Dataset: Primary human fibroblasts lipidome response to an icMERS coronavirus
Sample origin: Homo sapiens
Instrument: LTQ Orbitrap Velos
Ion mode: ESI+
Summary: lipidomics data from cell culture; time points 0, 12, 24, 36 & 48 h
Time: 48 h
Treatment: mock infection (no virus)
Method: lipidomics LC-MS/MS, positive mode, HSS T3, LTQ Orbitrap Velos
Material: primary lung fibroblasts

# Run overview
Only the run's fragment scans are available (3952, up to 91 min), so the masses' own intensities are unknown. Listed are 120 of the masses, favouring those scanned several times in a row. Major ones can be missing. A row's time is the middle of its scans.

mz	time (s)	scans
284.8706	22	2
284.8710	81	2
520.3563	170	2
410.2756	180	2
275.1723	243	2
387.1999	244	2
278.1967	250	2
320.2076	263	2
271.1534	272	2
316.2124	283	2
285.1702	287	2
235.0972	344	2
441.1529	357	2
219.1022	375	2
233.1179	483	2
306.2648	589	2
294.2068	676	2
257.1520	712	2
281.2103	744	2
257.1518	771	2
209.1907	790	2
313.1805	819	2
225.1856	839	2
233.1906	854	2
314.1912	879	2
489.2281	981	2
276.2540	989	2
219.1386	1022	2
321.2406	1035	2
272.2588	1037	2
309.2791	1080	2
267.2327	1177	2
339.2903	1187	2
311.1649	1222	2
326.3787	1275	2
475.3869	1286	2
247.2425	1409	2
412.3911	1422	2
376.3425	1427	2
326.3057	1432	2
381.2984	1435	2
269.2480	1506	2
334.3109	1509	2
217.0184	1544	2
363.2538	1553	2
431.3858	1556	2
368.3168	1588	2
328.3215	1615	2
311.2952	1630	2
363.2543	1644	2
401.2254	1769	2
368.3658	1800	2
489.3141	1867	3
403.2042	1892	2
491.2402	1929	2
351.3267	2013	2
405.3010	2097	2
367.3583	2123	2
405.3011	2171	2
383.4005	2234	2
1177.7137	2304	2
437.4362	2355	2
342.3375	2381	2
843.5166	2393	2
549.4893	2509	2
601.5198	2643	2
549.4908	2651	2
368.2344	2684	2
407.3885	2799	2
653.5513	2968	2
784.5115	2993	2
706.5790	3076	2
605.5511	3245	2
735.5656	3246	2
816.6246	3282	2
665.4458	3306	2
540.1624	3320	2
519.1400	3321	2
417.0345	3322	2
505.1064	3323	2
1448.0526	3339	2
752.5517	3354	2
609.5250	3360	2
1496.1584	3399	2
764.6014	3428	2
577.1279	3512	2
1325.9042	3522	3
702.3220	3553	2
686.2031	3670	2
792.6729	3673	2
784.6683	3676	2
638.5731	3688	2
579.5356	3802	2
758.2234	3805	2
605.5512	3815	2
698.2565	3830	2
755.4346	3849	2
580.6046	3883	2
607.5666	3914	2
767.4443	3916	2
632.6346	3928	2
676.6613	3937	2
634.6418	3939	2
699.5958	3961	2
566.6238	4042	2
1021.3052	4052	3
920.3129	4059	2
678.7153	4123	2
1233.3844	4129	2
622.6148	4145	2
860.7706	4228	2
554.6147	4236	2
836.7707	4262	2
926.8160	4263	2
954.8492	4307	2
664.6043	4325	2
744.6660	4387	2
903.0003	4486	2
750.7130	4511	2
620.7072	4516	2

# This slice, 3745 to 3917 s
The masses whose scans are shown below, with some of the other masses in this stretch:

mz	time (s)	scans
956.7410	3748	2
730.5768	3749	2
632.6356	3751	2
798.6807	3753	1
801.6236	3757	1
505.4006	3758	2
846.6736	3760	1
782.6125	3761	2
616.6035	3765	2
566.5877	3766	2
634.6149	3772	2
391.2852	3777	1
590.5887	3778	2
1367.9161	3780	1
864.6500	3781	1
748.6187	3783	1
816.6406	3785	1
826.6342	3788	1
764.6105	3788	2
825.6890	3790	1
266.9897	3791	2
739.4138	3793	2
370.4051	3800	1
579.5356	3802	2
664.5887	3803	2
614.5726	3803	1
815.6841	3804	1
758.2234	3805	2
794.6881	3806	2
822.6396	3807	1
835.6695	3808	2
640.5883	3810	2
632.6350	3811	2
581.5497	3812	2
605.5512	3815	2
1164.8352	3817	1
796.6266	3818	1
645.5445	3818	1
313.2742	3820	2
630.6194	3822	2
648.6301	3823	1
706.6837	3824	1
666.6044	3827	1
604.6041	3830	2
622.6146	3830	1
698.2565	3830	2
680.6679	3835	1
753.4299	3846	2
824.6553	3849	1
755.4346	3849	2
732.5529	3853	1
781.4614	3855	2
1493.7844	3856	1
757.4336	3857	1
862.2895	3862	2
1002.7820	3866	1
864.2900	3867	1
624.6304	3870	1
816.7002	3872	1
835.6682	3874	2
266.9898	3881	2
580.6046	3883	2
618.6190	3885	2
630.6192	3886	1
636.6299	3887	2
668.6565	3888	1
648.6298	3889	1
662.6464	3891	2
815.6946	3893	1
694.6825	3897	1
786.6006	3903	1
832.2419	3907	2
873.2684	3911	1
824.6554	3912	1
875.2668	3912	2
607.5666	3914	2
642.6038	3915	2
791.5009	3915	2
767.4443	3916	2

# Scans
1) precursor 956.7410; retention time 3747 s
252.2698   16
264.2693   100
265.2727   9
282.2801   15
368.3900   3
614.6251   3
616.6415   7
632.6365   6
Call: Tentatively the lipid Hex2Cer 42:1;O2 (C54H103NO13, [M+H-H2O]+).
Annotated peaks: 252.2698: C17H34N+; 264.2693: C18H34N+; 282.2801: C18H36NO+; 616.6415: C42H82NO+; 632.6365: C42H82NO2+

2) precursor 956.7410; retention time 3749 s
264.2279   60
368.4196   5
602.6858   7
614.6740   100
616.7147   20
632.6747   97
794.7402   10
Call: The ion is C54H102NO12+. A better scan would help confirm this.

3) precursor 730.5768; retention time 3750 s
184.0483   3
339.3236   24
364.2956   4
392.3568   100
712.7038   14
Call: The ion is C41H81NO7P+. Likely class: Glycerophospholipids. A better scan would help confirm this.

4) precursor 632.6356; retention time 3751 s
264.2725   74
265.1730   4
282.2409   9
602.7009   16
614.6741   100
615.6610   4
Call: The ion is C42H82NO2+. A better scan would help confirm this. Much of the strong signal is not assigned to this ion.

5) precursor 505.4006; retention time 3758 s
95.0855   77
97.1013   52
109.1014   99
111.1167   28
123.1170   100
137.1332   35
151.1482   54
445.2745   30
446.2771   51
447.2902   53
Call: Tentative composition C30H53N2O4+.
Annotated peaks: 95.0855: C7H11+; 97.1013: C7H13+; 109.1014: C8H13+; 111.1167: C8H15+; 123.1170: C9H15+; 137.1332: C10H17+; 151.1482: C11H19+

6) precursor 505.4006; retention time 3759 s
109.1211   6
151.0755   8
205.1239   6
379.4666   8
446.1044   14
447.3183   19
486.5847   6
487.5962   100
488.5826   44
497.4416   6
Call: Tentative composition C30H53N2O4+. A better scan would help confirm this. Much of the strong signal is not assigned to this ion.

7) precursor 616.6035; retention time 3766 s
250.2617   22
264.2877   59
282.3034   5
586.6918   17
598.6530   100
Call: The ion is C41H78NO2+. A better scan would help confirm this. Much of the strong signal is not assigned to this ion.

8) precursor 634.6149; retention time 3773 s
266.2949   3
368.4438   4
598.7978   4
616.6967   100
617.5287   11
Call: The ion is C41H80NO3+. A better scan would help confirm this. Much of the strong signal is not assigned to this ion.

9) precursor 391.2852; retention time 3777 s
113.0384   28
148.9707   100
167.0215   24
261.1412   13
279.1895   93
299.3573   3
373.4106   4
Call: Ion C24H39O4+, likely [M+H]+ of C24H38O4; structure open. Much of the strong signal is not assigned to this ion.

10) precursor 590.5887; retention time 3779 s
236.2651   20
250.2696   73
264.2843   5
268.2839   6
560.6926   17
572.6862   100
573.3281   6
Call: The ion is C39H76NO2+. A better scan would help confirm this. Much of the strong signal is not assigned to this ion.

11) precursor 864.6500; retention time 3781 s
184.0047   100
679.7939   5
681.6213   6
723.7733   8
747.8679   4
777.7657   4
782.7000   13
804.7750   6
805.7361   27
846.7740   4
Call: Tentative composition C50H91NO8P+.

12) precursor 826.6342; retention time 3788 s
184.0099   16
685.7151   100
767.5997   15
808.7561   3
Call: Tentative composition C47H89NO8P+. Much of the strong signal is not assigned to this ion.

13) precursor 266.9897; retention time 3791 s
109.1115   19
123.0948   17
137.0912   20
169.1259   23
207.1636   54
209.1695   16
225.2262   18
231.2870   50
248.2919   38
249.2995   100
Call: Reads as inorganic or metal-containing ion. A better scan would help confirm this.

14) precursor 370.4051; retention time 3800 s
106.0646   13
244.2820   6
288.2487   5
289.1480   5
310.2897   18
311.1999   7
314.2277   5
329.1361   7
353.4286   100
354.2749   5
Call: Tentative composition C24H52NO+. A better scan would help confirm this.

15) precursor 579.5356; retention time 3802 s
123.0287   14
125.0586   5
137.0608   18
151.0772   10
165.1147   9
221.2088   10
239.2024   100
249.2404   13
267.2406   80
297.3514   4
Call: The ion is C37H71O4+. A better scan would help confirm this.

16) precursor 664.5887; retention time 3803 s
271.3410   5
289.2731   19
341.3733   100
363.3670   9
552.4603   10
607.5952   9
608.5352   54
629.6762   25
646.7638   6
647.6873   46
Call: Reads as inorganic or metal-containing ion.

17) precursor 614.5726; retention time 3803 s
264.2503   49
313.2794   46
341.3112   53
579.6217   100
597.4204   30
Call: The ion is C37H76NO5+. Much of the strong signal is not assigned to this ion.

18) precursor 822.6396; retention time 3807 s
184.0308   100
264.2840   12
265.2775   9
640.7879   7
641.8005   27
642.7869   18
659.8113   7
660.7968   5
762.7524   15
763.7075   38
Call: Tentatively the lipid PC 40:3 (C48H90NO8P, [M+H-H2O]+). Much of the strong signal is not assigned to this ion.

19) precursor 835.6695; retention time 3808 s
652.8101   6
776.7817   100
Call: The ion is C47H93N2NaO6P+. A better scan would help confirm this.

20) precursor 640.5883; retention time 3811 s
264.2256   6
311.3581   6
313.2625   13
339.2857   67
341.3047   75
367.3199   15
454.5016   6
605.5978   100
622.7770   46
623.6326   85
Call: The ion is C39H78NO5+. Much of the strong signal is not assigned to this ion.

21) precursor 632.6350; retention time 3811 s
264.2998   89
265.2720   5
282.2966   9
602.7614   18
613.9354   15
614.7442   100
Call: Tentative composition C42H82NO2+. A better scan would help confirm this. Much of the strong signal is not assigned to this ion.

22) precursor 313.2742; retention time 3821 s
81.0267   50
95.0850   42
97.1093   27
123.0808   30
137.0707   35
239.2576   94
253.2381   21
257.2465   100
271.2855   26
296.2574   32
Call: Tentative composition C19H37O3+.

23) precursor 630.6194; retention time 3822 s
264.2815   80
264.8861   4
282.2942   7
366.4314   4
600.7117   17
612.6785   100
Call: The ion is C42H80NO2+. A better scan would help confirm this. Much of the strong signal is not assigned to this ion.

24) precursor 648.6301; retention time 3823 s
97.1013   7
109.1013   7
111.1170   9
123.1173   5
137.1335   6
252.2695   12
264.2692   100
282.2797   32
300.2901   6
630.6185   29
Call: Fragments are those of a ceramide. Mass fits Cer 18:1;O2/24:1, C42H81NO3, as [M+H]+.
Annotated peaks: 97.1013: C7H13+; 109.1013: C8H13+; 111.1170: C8H15+; 123.1173: C9H15+; 137.1335: C10H17+; 252.2695: C17H34N+; 264.2692: C18H34N+; 282.2797: C18H36NO+; 300.2901: C18H38NO2+; 630.6185: C42H80NO2+ (H2O lost)

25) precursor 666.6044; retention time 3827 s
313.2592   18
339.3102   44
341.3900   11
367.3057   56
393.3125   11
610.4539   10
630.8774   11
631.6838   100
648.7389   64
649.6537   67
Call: Tentative composition C41H80NO5+. A better scan would help confirm this. Much of the strong signal is not assigned to this ion.

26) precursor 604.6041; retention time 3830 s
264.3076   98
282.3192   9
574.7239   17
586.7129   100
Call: The ion is C40H78NO2+. A better scan would help confirm this. Much of the strong signal is not assigned to this ion.

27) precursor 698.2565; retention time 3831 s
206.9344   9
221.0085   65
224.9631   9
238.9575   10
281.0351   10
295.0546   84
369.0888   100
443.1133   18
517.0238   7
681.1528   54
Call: Reads as siloxane background ion. A better scan would help confirm this.

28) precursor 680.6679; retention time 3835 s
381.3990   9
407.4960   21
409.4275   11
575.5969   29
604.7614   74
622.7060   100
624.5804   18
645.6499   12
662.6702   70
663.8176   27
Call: Reads as inorganic or metal-containing ion.

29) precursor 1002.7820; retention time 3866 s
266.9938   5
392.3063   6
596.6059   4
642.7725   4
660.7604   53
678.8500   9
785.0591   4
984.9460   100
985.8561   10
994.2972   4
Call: Tentative composition C56H108NO13+. A better scan would help confirm this. Much of the strong signal is not assigned to this ion.

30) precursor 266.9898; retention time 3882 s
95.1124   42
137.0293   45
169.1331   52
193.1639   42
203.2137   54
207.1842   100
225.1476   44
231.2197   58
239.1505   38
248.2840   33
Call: Reads as inorganic or metal-containing ion. A better scan would help confirm this.

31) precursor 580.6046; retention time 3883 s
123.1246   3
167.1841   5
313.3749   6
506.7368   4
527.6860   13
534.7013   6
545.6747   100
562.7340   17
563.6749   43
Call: The ion is C38H78NO2+. A better scan would help confirm this. Much of the strong signal is not assigned to this ion.

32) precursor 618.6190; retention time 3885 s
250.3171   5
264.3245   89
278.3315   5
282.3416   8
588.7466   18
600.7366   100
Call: The ion is C41H80NO2+. A better scan would help confirm this. Much of the strong signal is not assigned to this ion.

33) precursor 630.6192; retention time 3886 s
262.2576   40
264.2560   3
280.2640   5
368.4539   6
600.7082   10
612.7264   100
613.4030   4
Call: Tentative composition C42H80NO2+. Much of the strong signal is not assigned to this ion.

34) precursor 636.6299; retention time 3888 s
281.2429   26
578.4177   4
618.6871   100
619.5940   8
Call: Tentative composition C41H82NO3+. A better scan would help confirm this. Much of the strong signal is not assigned to this ion.

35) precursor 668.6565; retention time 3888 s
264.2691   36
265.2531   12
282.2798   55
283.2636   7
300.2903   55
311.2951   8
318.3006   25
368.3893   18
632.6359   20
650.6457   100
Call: Likely the lipid Cer 42:0;O3 (C42H85NO4, [M+H]+).
Annotated peaks: 264.2691: C18H34N+; 265.2531: C18H33O+; 282.2798: C18H36NO+; 283.2636: C18H35O2+; 300.2903: C18H38NO2+; 311.2951: C20H39O2+; 318.3006: C18H40NO3+; 368.3893: C24H50NO+; 632.6359: C42H82NO2+ (2 H2O lost); 650.6457: C42H84NO3+ (H2O lost)

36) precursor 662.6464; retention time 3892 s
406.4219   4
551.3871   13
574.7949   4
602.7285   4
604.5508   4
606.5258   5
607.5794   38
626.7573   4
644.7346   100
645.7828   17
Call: Reads as inorganic or metal-containing ion.

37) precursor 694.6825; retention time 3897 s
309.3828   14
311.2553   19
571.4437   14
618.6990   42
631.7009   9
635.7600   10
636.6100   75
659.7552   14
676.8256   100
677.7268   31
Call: Reads as inorganic or metal-containing ion.

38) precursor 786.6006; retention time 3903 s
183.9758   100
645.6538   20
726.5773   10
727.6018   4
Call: Tentative composition C44H85NO8P+. A better scan would help confirm this.

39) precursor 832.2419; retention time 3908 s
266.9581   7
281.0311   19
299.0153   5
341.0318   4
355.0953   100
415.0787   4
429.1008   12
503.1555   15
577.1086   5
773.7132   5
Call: Reads as siloxane background ion. A better scan would help confirm this.

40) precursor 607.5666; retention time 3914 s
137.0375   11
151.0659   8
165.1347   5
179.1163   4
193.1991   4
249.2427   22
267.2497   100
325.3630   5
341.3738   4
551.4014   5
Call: The ion is C39H75O4+. A better scan would help confirm this.

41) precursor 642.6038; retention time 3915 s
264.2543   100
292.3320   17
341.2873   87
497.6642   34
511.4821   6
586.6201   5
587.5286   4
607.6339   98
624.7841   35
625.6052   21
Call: Tentative composition C39H80NO5+. A better scan would help confirm this. Much of the strong signal is not assigned to this ion.

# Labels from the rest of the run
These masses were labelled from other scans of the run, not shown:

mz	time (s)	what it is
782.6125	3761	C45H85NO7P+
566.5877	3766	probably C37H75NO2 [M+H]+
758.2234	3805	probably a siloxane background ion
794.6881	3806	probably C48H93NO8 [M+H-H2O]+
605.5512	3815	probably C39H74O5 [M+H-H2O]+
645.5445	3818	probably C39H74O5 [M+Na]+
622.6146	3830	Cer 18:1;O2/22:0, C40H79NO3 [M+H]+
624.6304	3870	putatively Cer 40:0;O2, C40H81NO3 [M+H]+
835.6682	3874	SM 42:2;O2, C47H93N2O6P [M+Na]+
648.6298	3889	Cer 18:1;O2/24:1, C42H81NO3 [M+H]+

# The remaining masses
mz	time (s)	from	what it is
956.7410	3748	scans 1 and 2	tentatively Hex2Cer 42:1;O2, C54H103NO13 [M+H-H2O]+
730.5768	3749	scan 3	probably C41H81NO7P+
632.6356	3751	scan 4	probably C42H82NO2+ (the spectrum may be mixed)
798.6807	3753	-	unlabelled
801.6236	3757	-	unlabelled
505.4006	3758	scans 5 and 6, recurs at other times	tentatively C30H53N2O4+ (perhaps background, or a peak's tail)
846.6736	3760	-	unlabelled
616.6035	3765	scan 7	probably C41H78NO2+ (the spectrum may be mixed)
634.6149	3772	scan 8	probably C41H80NO3+ (the spectrum may be mixed)
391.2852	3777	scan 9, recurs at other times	probably C24H38O4 [M+H]+ (the spectrum may be mixed) (perhaps background, or a peak's tail)
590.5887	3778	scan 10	probably C39H76NO2+ (the spectrum may be mixed)
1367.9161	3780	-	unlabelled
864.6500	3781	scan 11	tentatively C50H91NO8P+
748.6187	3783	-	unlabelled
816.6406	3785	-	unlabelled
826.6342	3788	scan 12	tentatively C47H89NO8P+ (the spectrum may be mixed)
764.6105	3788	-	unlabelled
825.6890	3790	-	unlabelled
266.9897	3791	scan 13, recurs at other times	probably an inorganic or metal-containing ion (perhaps background, or a peak's tail)
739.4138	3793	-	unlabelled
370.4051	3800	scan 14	tentatively C24H52NO+
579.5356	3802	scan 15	probably C37H71O4+
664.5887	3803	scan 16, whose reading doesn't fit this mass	unlabelled
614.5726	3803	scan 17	probably C37H76NO5+ (the spectrum may be mixed)
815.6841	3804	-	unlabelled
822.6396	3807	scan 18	tentatively PC 40:3, C48H90NO8P [M+H-H2O]+ (the spectrum may be mixed)
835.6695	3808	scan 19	probably C47H93N2NaO6P+
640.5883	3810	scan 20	probably C39H78NO5+ (the spectrum may be mixed)
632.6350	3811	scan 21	tentatively C42H82NO2+ (the spectrum may be mixed)
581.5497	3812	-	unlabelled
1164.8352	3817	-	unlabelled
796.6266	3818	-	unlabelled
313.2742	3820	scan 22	tentatively C19H37O3+
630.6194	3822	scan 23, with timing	probably [M+H-H2O]+ of the molecule that gives 648.6301 (Cer 18:1;O2/24:1)
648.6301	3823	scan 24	Cer 18:1;O2/24:1, C42H81NO3 [M+H]+
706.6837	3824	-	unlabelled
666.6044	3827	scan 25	tentatively C41H80NO5+ (the spectrum may be mixed)
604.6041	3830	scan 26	probably C40H78NO2+ (the spectrum may be mixed)
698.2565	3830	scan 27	probably a siloxane background ion
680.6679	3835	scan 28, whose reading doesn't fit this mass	unlabelled
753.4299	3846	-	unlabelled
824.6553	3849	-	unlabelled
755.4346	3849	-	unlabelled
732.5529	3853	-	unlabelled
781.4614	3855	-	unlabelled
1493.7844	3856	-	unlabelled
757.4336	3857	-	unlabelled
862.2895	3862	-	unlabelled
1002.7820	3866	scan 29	tentatively C56H108NO13+ (the spectrum may be mixed)
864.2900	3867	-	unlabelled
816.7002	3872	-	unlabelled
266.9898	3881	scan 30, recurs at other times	probably an inorganic or metal-containing ion (perhaps background, or a peak's tail)
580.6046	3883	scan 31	probably C38H78NO2+ (the spectrum may be mixed)
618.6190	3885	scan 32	probably C41H80NO2+ (the spectrum may be mixed)
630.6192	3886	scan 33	tentatively C42H80NO2+ (the spectrum may be mixed)
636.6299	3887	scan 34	tentatively C41H82NO3+ (the spectrum may be mixed)
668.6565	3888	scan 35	likely Cer 42:0;O3, C42H85NO4 [M+H]+
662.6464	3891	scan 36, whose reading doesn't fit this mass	unlabelled
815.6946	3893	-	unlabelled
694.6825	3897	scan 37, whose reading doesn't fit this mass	unlabelled
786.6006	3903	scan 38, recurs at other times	tentatively C44H85NO8P+ (perhaps background, or a peak's tail)
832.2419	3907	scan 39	probably a siloxane background ion
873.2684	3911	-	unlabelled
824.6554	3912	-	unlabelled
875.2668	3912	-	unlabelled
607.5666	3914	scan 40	probably C39H75O4+
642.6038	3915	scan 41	tentatively C39H80NO5+ (the spectrum may be mixed)
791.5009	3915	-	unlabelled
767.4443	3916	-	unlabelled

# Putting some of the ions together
- At 3823 s, 2 masses probably come from one molecule, Cer 18:1;O2/24:1 (C42H81NO3): 648.6301 [M+H]+ and 630.6194 [M+H-H2O]+.